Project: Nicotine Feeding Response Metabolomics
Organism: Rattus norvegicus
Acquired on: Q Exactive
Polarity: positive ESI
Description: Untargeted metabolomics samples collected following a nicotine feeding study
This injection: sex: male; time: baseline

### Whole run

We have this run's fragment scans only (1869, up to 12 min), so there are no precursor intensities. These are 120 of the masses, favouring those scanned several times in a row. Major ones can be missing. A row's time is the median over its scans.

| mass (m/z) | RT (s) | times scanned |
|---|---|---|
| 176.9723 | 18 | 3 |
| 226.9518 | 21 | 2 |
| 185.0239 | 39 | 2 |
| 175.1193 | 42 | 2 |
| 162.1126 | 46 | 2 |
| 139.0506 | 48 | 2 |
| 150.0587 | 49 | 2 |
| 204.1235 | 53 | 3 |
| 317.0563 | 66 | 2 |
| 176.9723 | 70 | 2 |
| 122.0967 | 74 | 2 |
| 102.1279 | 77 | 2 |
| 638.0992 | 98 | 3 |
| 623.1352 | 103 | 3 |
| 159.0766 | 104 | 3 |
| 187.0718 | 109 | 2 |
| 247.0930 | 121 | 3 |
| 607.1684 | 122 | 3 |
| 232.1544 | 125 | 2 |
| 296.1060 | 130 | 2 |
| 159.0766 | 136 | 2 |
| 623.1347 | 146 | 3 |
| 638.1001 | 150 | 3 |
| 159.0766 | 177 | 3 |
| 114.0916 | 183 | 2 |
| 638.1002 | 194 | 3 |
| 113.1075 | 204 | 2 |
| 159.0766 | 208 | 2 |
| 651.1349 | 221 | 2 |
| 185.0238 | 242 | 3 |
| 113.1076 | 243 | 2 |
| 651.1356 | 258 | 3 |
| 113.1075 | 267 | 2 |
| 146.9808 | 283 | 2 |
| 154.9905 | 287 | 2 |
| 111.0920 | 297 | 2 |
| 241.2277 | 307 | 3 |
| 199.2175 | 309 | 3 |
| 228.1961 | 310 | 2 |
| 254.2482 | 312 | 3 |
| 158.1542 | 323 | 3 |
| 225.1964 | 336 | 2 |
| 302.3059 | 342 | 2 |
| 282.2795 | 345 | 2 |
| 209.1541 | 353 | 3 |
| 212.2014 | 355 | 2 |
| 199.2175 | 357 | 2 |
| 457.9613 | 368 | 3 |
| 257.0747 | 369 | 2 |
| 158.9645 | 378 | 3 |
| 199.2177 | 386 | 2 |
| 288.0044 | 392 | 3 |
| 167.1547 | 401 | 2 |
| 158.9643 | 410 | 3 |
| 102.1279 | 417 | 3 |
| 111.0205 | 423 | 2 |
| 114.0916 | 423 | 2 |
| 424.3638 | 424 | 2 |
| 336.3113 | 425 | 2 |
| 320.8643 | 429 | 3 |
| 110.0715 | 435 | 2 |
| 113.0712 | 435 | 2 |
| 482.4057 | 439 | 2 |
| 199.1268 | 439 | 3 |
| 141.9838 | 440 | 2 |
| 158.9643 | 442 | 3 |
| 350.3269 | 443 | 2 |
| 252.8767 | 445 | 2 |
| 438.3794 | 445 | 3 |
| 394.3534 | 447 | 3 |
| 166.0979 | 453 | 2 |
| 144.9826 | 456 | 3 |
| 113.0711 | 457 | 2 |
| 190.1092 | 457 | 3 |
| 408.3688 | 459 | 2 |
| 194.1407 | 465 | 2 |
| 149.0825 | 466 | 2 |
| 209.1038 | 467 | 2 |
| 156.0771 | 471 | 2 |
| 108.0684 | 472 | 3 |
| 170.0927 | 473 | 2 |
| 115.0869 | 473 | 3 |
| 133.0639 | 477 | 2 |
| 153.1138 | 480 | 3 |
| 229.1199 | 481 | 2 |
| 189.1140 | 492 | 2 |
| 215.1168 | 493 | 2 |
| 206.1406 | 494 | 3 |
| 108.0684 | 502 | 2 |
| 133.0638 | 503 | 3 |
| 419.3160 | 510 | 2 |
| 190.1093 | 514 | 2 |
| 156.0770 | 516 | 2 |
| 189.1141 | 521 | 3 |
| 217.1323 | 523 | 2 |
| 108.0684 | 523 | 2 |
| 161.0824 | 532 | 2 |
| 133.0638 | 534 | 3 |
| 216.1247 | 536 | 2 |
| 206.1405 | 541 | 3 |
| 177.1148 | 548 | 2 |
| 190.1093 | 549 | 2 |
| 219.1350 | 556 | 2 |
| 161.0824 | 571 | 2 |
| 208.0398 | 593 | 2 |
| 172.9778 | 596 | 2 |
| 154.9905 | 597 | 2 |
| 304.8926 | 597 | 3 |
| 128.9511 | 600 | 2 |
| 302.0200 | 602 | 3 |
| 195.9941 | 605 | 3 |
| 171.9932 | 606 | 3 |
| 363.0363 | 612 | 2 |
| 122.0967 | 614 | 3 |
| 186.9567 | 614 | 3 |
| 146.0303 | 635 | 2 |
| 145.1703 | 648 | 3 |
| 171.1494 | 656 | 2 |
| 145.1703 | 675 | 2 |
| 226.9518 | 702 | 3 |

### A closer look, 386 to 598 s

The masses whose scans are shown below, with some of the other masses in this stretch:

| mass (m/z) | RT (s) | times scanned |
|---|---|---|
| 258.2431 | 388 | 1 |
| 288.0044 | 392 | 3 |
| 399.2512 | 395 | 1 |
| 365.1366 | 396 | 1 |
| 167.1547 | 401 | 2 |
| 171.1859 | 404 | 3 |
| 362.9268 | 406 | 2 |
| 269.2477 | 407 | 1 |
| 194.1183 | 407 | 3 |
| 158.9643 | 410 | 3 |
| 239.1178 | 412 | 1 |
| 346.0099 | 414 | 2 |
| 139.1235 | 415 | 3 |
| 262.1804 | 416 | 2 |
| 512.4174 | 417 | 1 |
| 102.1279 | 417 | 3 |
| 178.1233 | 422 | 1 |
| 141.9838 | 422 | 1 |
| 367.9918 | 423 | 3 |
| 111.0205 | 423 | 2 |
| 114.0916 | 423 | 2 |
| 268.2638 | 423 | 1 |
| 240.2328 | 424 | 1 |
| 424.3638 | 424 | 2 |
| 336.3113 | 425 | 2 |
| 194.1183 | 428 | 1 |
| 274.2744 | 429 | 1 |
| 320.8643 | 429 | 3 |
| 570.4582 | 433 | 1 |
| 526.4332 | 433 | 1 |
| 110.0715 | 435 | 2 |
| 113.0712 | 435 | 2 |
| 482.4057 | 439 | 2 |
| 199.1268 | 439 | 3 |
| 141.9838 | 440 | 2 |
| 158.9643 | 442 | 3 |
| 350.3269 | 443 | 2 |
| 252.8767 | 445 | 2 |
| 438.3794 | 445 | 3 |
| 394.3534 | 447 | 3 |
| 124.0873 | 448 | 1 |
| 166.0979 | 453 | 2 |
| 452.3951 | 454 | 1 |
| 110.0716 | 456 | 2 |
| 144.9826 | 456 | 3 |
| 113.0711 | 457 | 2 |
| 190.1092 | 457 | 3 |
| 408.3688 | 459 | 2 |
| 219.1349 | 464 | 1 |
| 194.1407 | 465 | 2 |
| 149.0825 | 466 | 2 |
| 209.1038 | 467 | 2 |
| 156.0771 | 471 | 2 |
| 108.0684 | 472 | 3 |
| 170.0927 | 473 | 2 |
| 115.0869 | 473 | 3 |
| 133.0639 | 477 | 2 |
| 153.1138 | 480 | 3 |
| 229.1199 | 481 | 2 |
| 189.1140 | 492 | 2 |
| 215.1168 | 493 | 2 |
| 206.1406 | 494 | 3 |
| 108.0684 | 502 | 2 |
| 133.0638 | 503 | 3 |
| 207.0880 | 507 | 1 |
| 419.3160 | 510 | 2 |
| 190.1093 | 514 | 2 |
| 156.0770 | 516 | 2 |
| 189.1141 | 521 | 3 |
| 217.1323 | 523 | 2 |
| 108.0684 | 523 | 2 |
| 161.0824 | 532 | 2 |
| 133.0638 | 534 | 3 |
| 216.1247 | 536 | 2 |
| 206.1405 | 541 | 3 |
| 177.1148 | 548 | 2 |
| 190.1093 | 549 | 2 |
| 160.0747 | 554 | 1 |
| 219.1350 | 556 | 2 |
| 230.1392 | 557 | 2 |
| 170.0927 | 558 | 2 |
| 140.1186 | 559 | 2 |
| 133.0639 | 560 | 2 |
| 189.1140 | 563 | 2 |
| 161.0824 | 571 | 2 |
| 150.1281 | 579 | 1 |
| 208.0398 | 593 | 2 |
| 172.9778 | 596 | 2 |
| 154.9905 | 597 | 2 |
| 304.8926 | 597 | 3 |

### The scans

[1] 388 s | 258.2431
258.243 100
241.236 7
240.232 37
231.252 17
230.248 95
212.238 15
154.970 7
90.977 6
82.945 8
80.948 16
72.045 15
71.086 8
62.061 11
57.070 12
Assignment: C15H32NO2+; most likely C15H31NO2 as [M+H]+. No structure assigned. (p = 0.90).
Ranked candidates for C15H31NO2 [M+H]+: CCCCCCCCCCCCN(C=O)CCO (in silico) 0.20; none of these 0.80
Assigned peaks: 57.070 C4H9+; 62.061 C2H8NO+; 71.086 C5H11+; 72.045 C3H6NO+; 212.238 C14H30N+ loss of CH2O2; 230.248 C14H32NO+ loss of CO; 240.232 C15H30NO+ loss of H2O; 258.243 C15H32NO2+ (precursor)

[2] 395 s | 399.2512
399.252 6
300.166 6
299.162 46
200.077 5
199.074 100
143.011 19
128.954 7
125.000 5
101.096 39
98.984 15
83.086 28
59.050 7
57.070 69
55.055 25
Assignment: Best structure, with high confidence: Tri(butoxyethyl)phosphate, CCCCOCCOP(=O)(OCCOCCCC)OCCOCCCC (C18H39O7P, [M+H]+). (p = 0.97). Class: Organic phosphoric acids and derivatives.
Ranked candidates for C18H39O7P [M+H]+: Tri(butoxyethyl)phosphate, CCCCOCCOP(=O)(OCCOCCCC)OCCOCCCC 0.97; none of these 0.03
Assigned peaks: 55.055 C4H7+; 57.070 C4H9+; 59.050 C3H7O+; 83.086 C6H11+; 98.984 H4O4P+; 101.096 C6H13O+; 125.000 C2H6O4P+; 143.011 C2H8O5P+; 199.074 C6H16O5P+; 299.162 C12H28O6P+; 399.252 C18H40O7P+ (precursor)

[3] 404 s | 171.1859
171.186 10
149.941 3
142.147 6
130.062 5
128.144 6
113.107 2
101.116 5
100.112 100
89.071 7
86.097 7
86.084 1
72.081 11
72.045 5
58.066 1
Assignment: C10H23N2+; most likely C10H22N2 as [M+H]+. No structure assigned. (p = 0.90).
Assigned peaks: 72.081 C4H10N+ loss of C6H13N; 86.097 C5H12N+ loss of C5H11N; 100.112 C6H14N+ loss of C4H9N; 128.144 C8H18N+ loss of C2H5N; 171.186 C10H23N2+ (precursor)

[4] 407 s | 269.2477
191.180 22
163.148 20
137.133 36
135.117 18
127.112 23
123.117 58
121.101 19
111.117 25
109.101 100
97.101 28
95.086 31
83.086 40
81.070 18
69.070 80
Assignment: C17H33O2+; most likely C17H32O2 as [M+H]+. No structure assigned. (p = 0.85).
Ranked candidates for C17H32O2 [M+H]+: CC(O)CC1C(C)(O)CCC2C(C)(C)CCCC21C 0.16; none of these 0.84
Assigned peaks: 69.070 C5H9+; 81.070 C6H9+; 83.086 C6H11+; 95.086 C7H11+; 97.101 C7H13+; 109.101 C8H13+; 111.117 C8H15+; 121.101 C9H13+; 123.117 C9H15+; 127.112 C8H15O+; 135.117 C10H15+; 137.133 C10H17+; 191.180 C14H23+

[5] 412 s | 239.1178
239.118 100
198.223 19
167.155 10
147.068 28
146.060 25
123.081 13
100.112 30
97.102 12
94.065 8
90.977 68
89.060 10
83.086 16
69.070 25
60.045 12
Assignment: Best ion formula, uncertain: C15H15N2O+. The call may need more than this one scan.

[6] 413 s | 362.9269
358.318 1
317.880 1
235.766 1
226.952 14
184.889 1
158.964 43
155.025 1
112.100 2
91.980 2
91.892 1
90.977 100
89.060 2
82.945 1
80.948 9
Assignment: Likely salt cluster ion. (p = 0.94)

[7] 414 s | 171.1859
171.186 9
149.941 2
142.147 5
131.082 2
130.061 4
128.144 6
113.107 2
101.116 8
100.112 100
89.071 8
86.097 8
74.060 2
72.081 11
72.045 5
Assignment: C10H23N2+; most likely C10H22N2 as [M+H]+. No structure assigned. (p = 0.90).
Assigned peaks: 72.081 C4H10N+ loss of C6H13N; 86.097 C5H12N+ loss of C5H11N; 100.112 C6H14N+ loss of C4H9N; 128.144 C8H18N+ loss of C2H5N; 171.186 C10H23N2+ (precursor)

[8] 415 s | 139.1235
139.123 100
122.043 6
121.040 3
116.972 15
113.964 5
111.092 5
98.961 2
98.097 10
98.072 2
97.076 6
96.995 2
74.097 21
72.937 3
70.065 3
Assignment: Best ion formula, uncertain: C8H15N2+. The call may need more than this one scan. (p = 0.78).
Assigned peaks: 70.065 C4H8N+ loss of C4H7N; 74.097 C4H12N+ loss of C4H3N; 97.076 C5H9N2+ loss of C3H6; 98.097 C6H12N+ loss of C2H3N; 111.092 C6H11N2+ loss of C2H4; 139.123 C8H15N2+ (precursor)

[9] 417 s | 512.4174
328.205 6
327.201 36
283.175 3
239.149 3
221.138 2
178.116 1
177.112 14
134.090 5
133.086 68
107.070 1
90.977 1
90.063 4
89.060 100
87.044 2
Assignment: C26H58NO8+; most likely C26H54O8 as [M+NH4]+. No structure assigned. (p = 0.96).
Assigned peaks: 89.060 C4H9O2+; 133.086 C6H13O3+; 177.112 C8H17O4+; 327.201 C14H31O8+

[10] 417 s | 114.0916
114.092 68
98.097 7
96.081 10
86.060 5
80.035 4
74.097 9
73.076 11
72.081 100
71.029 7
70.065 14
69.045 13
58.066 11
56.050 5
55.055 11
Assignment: C6H12NO+; most likely C6H11NO as [M+H]+. No structure assigned. (p = 0.87).
Ranked candidates for C6H11NO [M+H]+: 3-iminohexan-2-one, CCCC(=N)C(C)=O 0.08; 2-Acetylpyrrolidine, CC(=O)C1CCCN1 0.05; 5-iminohexan-2-one, CC(=N)CCC(C)=O 0.03; none of these 0.84
Assigned peaks: 55.055 C4H7+ loss of C2H5NO; 56.050 C3H6N+ loss of C3H6O; 58.066 C3H8N+ loss of C3H4O; 70.065 C4H8N+ loss of C2H4O; 72.081 C4H10N+ loss of C2H2O; 86.060 C4H8NO+ loss of C2H4; 96.081 C6H10N+ loss of H2O; 114.092 C6H12NO+ (precursor)

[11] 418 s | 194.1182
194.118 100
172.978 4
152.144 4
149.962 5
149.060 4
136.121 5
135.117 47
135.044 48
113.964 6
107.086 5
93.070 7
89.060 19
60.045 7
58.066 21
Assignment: Best ion formula, uncertain: C11H16NO2+. (p = 0.80).
Assigned peaks: 58.066 C3H8N+; 60.045 C2H6NO+; 93.070 C7H9+; 107.086 C8H11+ loss of C3H5NO2; 135.044 C8H7O2+ loss of C3H9N; 135.117 C10H15+ loss of CHNO2; 149.060 C9H9O2+ loss of C2H7N; 194.118 C11H16NO2+ (precursor)

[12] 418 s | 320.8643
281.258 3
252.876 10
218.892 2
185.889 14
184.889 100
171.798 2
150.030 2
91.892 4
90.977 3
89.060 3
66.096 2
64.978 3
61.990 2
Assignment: Likely inorganic or metal-containing ion. (p = 0.80)

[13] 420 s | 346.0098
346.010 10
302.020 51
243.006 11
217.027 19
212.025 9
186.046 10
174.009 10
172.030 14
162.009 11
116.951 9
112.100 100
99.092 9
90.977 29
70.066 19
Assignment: Likely iron adduct ion: FeC10H14N2O8+. (p = 0.56)

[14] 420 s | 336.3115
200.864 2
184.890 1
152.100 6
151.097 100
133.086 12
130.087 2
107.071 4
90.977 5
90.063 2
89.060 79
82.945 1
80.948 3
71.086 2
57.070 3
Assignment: Likely Triethylene Glycol Monododecyl Ether, CCCCCCCCCCCCOCCOCCOCCO or a close isomer (C18H38O4, [M+NH4]+). (p = 0.78).
Assigned peaks: 107.071 C4H11O3+; 151.097 C6H15O4+

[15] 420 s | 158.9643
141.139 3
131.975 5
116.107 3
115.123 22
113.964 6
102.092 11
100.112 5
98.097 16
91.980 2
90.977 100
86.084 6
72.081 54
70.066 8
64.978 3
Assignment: Likely salt cluster ion. This scan alone may not settle the call. (p = 0.78)

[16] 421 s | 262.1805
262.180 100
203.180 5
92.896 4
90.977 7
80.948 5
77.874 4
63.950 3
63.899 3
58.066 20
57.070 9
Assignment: C16H24NO2+; most likely C16H23NO2 as [M+H]+. No structure assigned. This scan alone may not settle the call. (p = 0.76).
Ranked candidates for C16H23NO2 [M+H]+: Hexylcaine, CC(CNC1CCCCC1)OC(=O)c1ccccc1 0.11; 3-(cyclohexylamino)propyl benzoate, O=C(OCCCNC1CCCCC1)c1ccccc1 0.04; Piperocaine, CC1CCCCN1CCCOC(=O)c1ccccc1 0.03; none of these 0.82
Assigned peaks: 57.070 C4H9+; 58.066 C3H8N+; 203.180 C15H23+ loss of CHNO2; 262.180 C16H24NO2+ (precursor)

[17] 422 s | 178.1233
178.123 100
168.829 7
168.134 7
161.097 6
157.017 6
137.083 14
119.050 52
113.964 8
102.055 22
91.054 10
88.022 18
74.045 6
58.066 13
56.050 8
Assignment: Ion formula C11H16NO+; adduct and structure open. This scan alone may not settle the call. (p = 0.96).
Ranked candidates for C11H16NO [M]+: (2-formylphenyl)methyl-trimethylazanium, C[N+](C)(C)Cc1ccccc1C=O 0.26; trimethyl(phenacyl)azanium, C[N+](C)(C)CC(=O)c1ccccc1 0.15; trimethyl-(4-methylbenzoyl)azanium, Cc1ccc(C(=O)[N+](C)(C)C)cc1 0.06; [(E)-2-(4-hydroxyphenyl)ethenyl]-trimethylazanium, C[N+](C)(C)C=Cc1ccc(O)cc1 0.04; (3-formylphenyl)methyl-trimethylazanium, C[N+](C)(C)Cc1cccc(C=O)c1 0.04; none of these 0.45
Assigned peaks: 56.050 C3H6N+; 58.066 C3H8N+; 91.054 C7H7+ loss of C4H9NO; 119.050 C8H7O+ loss of C3H9N; 137.083 C8H11NO+•; 161.097 C11H13O+ loss of NH3; 178.123 C11H16NO+ (precursor)

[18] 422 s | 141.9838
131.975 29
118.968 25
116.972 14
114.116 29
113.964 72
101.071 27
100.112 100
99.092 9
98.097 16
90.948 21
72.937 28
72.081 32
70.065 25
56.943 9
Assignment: Formula: undetermined. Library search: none.

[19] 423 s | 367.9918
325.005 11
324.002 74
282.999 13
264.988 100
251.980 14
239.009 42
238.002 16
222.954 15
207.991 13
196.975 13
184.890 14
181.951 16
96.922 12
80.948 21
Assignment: Likely metal adduct ion. (p = 0.78)

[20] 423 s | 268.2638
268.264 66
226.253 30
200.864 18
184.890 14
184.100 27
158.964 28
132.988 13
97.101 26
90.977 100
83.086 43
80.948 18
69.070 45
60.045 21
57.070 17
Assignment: Best ion formula, uncertain: C17H34NO+. (p = 0.80).
Ranked candidates for C17H33NO [M+H]+: N-[(E)-pentadec-2-enyl]acetamide, CCCCCCCCCCCCC=CCNC(C)=O 0.33; none of these 0.67
Assigned peaks: 57.070 C4H9+; 60.045 C2H6NO+; 69.070 C5H9+; 83.086 C6H11+; 97.101 C7H13+; 226.253 C15H32N+ loss of C2H2O; 268.264 C17H34NO+ (precursor)

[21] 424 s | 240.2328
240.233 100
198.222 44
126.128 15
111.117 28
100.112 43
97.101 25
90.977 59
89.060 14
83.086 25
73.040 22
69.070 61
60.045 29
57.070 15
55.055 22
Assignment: Ion formula C15H30NO+; adduct and structure open. (p = 1.00).
Assigned peaks: 55.055 C4H7+; 57.070 C4H9+; 60.045 C2H6NO+; 69.070 C5H9+; 83.086 C6H11+; 97.101 C7H13+; 100.112 C6H14N+; 111.117 C8H15+; 126.128 C8H16N+; 198.222 C13H28N+ loss of C2H2O; 240.233 C15H30NO+ (precursor)

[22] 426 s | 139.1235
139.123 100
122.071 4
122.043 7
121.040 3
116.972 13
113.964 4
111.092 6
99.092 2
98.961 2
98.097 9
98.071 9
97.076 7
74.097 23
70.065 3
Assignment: Best ion formula, uncertain: C8H15N2+. The call may need more than this one scan. (p = 0.71).
Assigned peaks: 70.065 C4H8N+ loss of C4H7N; 74.097 C4H12N+ loss of C4H3N; 97.076 C5H9N2+ loss of C3H6; 98.097 C6H12N+ loss of C2H3N; 99.092 C5H11N2+ loss of C3H4; 111.092 C6H11N2+ loss of C2H4; 139.123 C8H15N2+ (precursor)

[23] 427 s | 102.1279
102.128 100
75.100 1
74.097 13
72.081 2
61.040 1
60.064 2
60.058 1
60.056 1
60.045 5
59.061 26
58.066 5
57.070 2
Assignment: Ion formula C6H16N+; adduct and structure open.

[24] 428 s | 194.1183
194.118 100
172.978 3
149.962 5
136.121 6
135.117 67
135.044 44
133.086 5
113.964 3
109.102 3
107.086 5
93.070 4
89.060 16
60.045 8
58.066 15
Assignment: Best ion formula, uncertain: C11H16NO2+. (p = 0.80).
Assigned peaks: 58.066 C3H8N+; 60.045 C2H6NO+; 93.070 C7H9+; 107.086 C8H11+ loss of C3H5NO2; 135.044 C8H7O2+ loss of C3H9N; 135.117 C10H15+ loss of CHNO2; 194.118 C11H16NO2+ (precursor)

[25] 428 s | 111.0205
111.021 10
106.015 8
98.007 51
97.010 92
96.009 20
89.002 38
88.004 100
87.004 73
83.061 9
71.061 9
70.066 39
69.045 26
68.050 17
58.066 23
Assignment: Formula: undetermined. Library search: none.

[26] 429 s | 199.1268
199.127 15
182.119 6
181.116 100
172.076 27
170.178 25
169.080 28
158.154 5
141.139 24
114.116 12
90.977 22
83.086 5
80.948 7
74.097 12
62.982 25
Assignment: Neutral losses: H2O to 181.116. Fragments with one fitting formula: 141.139 C8H17N2+, 83.086 C6H11+, 74.097 C4H12N+. Formula: undetermined. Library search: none.

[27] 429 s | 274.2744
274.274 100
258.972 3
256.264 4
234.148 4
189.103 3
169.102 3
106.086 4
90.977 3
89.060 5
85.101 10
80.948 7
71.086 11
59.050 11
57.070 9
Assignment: Ion formula C16H36NO2+; adduct and structure open. (p = 1.00).
Assigned peaks: 57.070 C4H9+; 59.050 C3H7O+; 71.086 C5H11+; 85.101 C6H13+; 106.086 C4H12NO2+; 256.264 C16H34NO+ loss of H2O; 274.274 C16H36NO2+ (precursor)

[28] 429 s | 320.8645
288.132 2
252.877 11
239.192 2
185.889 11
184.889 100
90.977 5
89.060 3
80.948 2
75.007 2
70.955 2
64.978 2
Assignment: Likely inorganic or metal-containing ion. (p = 0.80)

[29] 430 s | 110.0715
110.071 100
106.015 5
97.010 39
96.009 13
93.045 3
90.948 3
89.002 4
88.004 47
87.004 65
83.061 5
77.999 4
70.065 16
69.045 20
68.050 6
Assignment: Ion formula C5H8N3+; adduct and structure open. This scan alone may not settle the call. Some main peaks are unassigned, so the spectrum may be mixed.

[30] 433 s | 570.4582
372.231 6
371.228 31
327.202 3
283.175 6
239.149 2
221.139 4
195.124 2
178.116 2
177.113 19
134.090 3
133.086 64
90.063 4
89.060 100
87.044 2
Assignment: C29H64NO9+; most likely C29H60O9 as [M+NH4]+. No structure assigned. (p = 0.96).
Ranked candidates for C29H60O9 [M+NH4]+: CCCCCCCCCCCC(C)OCCOCCOCCOCCOCCOCCOCCOCCO 0.26; CCCCCCCCCCCCCOCCOCCOCCOCCOCCOCCOCCOCCO 0.14; CCCCCCCCCCC(CC)OCCOCCOCCOCCOCCOCCOCCOCCO (in silico) 0.04; CCCCCCC(CCCCCC)OCCOCCOCCOCCOCCOCCOCCOCCO (in silico) 0.03; none of these 0.53
Assigned peaks: 89.060 C4H9O2+; 133.086 C6H13O3+; 177.113 C8H17O4+; 283.175 C12H27O7+; 371.228 C16H35O9+

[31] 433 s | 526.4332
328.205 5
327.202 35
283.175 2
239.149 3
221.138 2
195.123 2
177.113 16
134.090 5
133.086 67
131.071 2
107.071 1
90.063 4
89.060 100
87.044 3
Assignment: C27H60NO8+; most likely C27H56O8 as [M+NH4]+. No structure assigned. (p = 0.99).
Ranked candidates for C27H56O8 [M+NH4]+: CCCCCCCCCCCCCOCCOCCOCCOCCOCCOCCOCCO 0.19; CCCCCCCCCCCC(C)OCCOCCOCCOCCOCCOCCOCCO (in silico) 0.10; none of these 0.71
Assigned peaks: 327.202 C14H31O8+

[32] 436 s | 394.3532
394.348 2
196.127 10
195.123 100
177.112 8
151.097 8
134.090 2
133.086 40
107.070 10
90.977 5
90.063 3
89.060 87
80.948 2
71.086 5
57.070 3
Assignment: C21H48NO5+; most likely C21H44O5 as [M+NH4]+. No structure assigned. (p = 0.98).
Ranked candidates for C21H44O5 [M+NH4]+: 2-[2-[2-(2-tridecoxyethoxy)ethoxy]ethoxy]ethanol, CCCCCCCCCCCCCOCCOCCOCCOCCO 0.13; 2-[2-[2-(2-tridecan-7-yloxyethoxy)ethoxy]ethoxy]ethanol, CCCCCCC(CCCCCC)OCCOCCOCCOCCO 0.06; CCCCCCCCCCCC(C)OCCOCCOCCOCCO (in silico) 0.04; none of these 0.77
Assigned peaks: 71.086 C5H11+; 107.070 C4H11O3+; 151.097 C6H15O4+; 195.123 C8H19O5+

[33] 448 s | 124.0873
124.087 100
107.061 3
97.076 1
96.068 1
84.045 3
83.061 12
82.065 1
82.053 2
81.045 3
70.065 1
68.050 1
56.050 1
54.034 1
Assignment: Ion formula C6H10N3+; adduct and structure open. (p = 1.00).
Assigned peaks: 54.034 C3H4N+ loss of C3H6N2; 56.050 C3H6N+ loss of C3H4N2; 68.050 C4H6N+ loss of C2H4N2; 70.065 C4H8N+ loss of C2H2N2; 81.045 C4H5N2+ loss of C2H5N; 82.065 C5H8N+ loss of CH2N2; 83.061 C4H7N2+ loss of C2H3N; 97.076 C5H9N2+ loss of HCN; 107.061 C6H7N2+ loss of NH3; 124.087 C6H10N3+ (precursor)

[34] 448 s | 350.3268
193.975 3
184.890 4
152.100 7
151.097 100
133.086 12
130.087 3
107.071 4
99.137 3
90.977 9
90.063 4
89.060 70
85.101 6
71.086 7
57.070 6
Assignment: C19H44NO4+; most likely C19H40O4 as [M+NH4]+. No structure assigned. (p = 0.94).
Ranked candidates for C19H40O4 [M+NH4]+: 2-[2-(2-tridecoxyethoxy)ethoxy]ethanol, CCCCCCCCCCCCCOCCOCCOCCO 0.50; 2-[2-(2-tridecan-2-yloxyethoxy)ethoxy]ethanol, CCCCCCCCCCCC(C)OCCOCCOCCO 0.09; none of these 0.41
Assigned peaks: 57.070 C4H9+; 71.086 C5H11+; 85.101 C6H13+; 151.097 C6H15O4+

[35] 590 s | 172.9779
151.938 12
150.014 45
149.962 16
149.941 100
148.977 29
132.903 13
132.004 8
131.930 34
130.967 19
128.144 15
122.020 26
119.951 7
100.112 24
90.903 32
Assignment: Likely inorganic or metal-containing ion. (p = 0.80)

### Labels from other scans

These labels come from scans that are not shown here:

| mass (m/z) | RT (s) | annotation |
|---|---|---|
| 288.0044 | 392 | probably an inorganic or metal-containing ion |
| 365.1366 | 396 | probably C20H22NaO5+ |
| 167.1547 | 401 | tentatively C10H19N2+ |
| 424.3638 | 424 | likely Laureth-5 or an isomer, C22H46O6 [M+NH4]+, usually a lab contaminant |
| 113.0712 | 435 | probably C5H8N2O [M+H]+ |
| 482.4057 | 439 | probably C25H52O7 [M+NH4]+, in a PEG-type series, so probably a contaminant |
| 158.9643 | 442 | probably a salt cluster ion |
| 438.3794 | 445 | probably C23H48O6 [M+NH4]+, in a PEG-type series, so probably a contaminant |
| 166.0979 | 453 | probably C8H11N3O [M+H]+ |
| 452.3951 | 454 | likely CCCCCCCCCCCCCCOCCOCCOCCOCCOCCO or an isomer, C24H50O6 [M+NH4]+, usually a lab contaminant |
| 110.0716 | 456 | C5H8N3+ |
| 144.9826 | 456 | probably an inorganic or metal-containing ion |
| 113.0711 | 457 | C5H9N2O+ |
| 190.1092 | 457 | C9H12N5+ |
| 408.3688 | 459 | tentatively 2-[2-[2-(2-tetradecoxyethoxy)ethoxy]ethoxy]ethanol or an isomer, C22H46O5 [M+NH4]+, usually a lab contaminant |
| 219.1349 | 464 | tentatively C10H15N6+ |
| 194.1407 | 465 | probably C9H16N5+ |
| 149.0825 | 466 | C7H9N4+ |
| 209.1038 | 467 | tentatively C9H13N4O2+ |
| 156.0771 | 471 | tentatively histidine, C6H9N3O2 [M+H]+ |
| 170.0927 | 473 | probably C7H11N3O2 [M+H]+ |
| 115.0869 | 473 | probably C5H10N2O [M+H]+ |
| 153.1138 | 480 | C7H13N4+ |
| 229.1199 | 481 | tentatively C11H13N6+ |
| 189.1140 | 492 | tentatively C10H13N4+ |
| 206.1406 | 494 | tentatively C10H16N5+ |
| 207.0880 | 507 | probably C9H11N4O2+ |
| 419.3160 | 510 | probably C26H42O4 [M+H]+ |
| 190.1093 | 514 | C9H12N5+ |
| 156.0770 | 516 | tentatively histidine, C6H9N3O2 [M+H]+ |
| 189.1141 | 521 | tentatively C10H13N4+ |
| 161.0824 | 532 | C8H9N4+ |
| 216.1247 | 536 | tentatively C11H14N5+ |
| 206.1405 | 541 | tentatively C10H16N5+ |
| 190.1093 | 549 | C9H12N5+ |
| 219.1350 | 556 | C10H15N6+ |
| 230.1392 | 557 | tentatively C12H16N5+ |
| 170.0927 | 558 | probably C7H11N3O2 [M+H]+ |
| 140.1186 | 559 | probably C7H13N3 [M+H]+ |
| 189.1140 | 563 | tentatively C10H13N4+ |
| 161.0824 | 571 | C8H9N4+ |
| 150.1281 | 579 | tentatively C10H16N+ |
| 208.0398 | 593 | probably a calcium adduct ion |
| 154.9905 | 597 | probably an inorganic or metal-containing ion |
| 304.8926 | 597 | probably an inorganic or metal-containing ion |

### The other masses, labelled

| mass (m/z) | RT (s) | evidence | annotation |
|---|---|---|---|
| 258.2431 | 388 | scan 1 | probably C15H31NO2 [M+H]+ |
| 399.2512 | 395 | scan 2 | Tri(butoxyethyl)phosphate, C18H39O7P [M+H]+, usually a lab contaminant |
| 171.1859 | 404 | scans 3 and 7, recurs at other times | probably C10H22N2 [M+H]+ (perhaps background, or a peak's tail) |
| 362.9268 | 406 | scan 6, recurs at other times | probably a salt cluster ion (perhaps background, or a peak's tail) |
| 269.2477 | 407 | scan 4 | probably C17H32O2 [M+H]+ |
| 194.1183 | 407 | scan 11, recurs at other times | tentatively C11H16NO2+ (perhaps background, or a peak's tail) |
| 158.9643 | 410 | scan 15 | probably a salt cluster ion |
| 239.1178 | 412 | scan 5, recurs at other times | tentatively C15H15N2O+ (perhaps background, or a peak's tail) |
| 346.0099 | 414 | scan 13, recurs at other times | probably an iron adduct ion (perhaps background, or a peak's tail) |
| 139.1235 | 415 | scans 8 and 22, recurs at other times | tentatively C8H15N2+ (perhaps background, or a peak's tail) |
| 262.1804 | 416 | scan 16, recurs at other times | probably C16H23NO2 [M+H]+ (perhaps background, or a peak's tail) |
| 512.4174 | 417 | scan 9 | probably C26H54O8 [M+NH4]+, in a PEG-type series, so probably a contaminant |
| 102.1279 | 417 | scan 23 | probably C6H16N+ |
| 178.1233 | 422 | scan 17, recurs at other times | probably C11H16NO+ (perhaps background, or a peak's tail) |
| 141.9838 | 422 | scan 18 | unassigned |
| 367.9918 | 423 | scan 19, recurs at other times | probably a metal adduct ion (perhaps background, or a peak's tail) |
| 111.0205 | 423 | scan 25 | unassigned |
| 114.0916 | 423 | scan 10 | probably C6H11NO [M+H]+ |
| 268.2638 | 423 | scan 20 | tentatively C17H34NO+ |
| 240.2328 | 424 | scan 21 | C15H30NO+ |
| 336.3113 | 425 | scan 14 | likely Triethylene Glycol Monododecyl Ether or an isomer, C18H38O4 [M+NH4]+, usually a lab contaminant |
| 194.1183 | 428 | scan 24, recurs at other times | tentatively C11H16NO2+ (perhaps background, or a peak's tail) |
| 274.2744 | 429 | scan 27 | C16H36NO2+ |
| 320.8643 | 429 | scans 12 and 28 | probably an inorganic or metal-containing ion |
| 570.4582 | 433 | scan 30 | probably C29H60O9 [M+NH4]+, in a PEG-type series, so probably a contaminant |
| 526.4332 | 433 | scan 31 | probably C27H56O8 [M+NH4]+, in a PEG-type series, so probably a contaminant |
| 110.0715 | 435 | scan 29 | probably C5H8N3+ (the spectrum may be mixed) |
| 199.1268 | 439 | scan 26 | unassigned |
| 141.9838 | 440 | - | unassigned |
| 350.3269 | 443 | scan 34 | probably C19H40O4 [M+NH4]+, in a PEG-type series, so probably a contaminant |
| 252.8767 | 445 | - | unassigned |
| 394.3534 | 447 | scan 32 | probably C21H44O5 [M+NH4]+, in a PEG-type series, so probably a contaminant |
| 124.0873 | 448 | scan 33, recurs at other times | C6H10N3+ (perhaps background, or a peak's tail) |
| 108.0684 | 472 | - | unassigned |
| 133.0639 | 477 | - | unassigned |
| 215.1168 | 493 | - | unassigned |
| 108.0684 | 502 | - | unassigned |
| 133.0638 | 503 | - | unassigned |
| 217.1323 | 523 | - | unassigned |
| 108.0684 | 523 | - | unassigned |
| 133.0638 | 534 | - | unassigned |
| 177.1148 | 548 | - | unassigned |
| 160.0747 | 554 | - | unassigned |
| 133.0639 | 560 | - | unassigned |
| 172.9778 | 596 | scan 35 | probably an inorganic or metal-containing ion |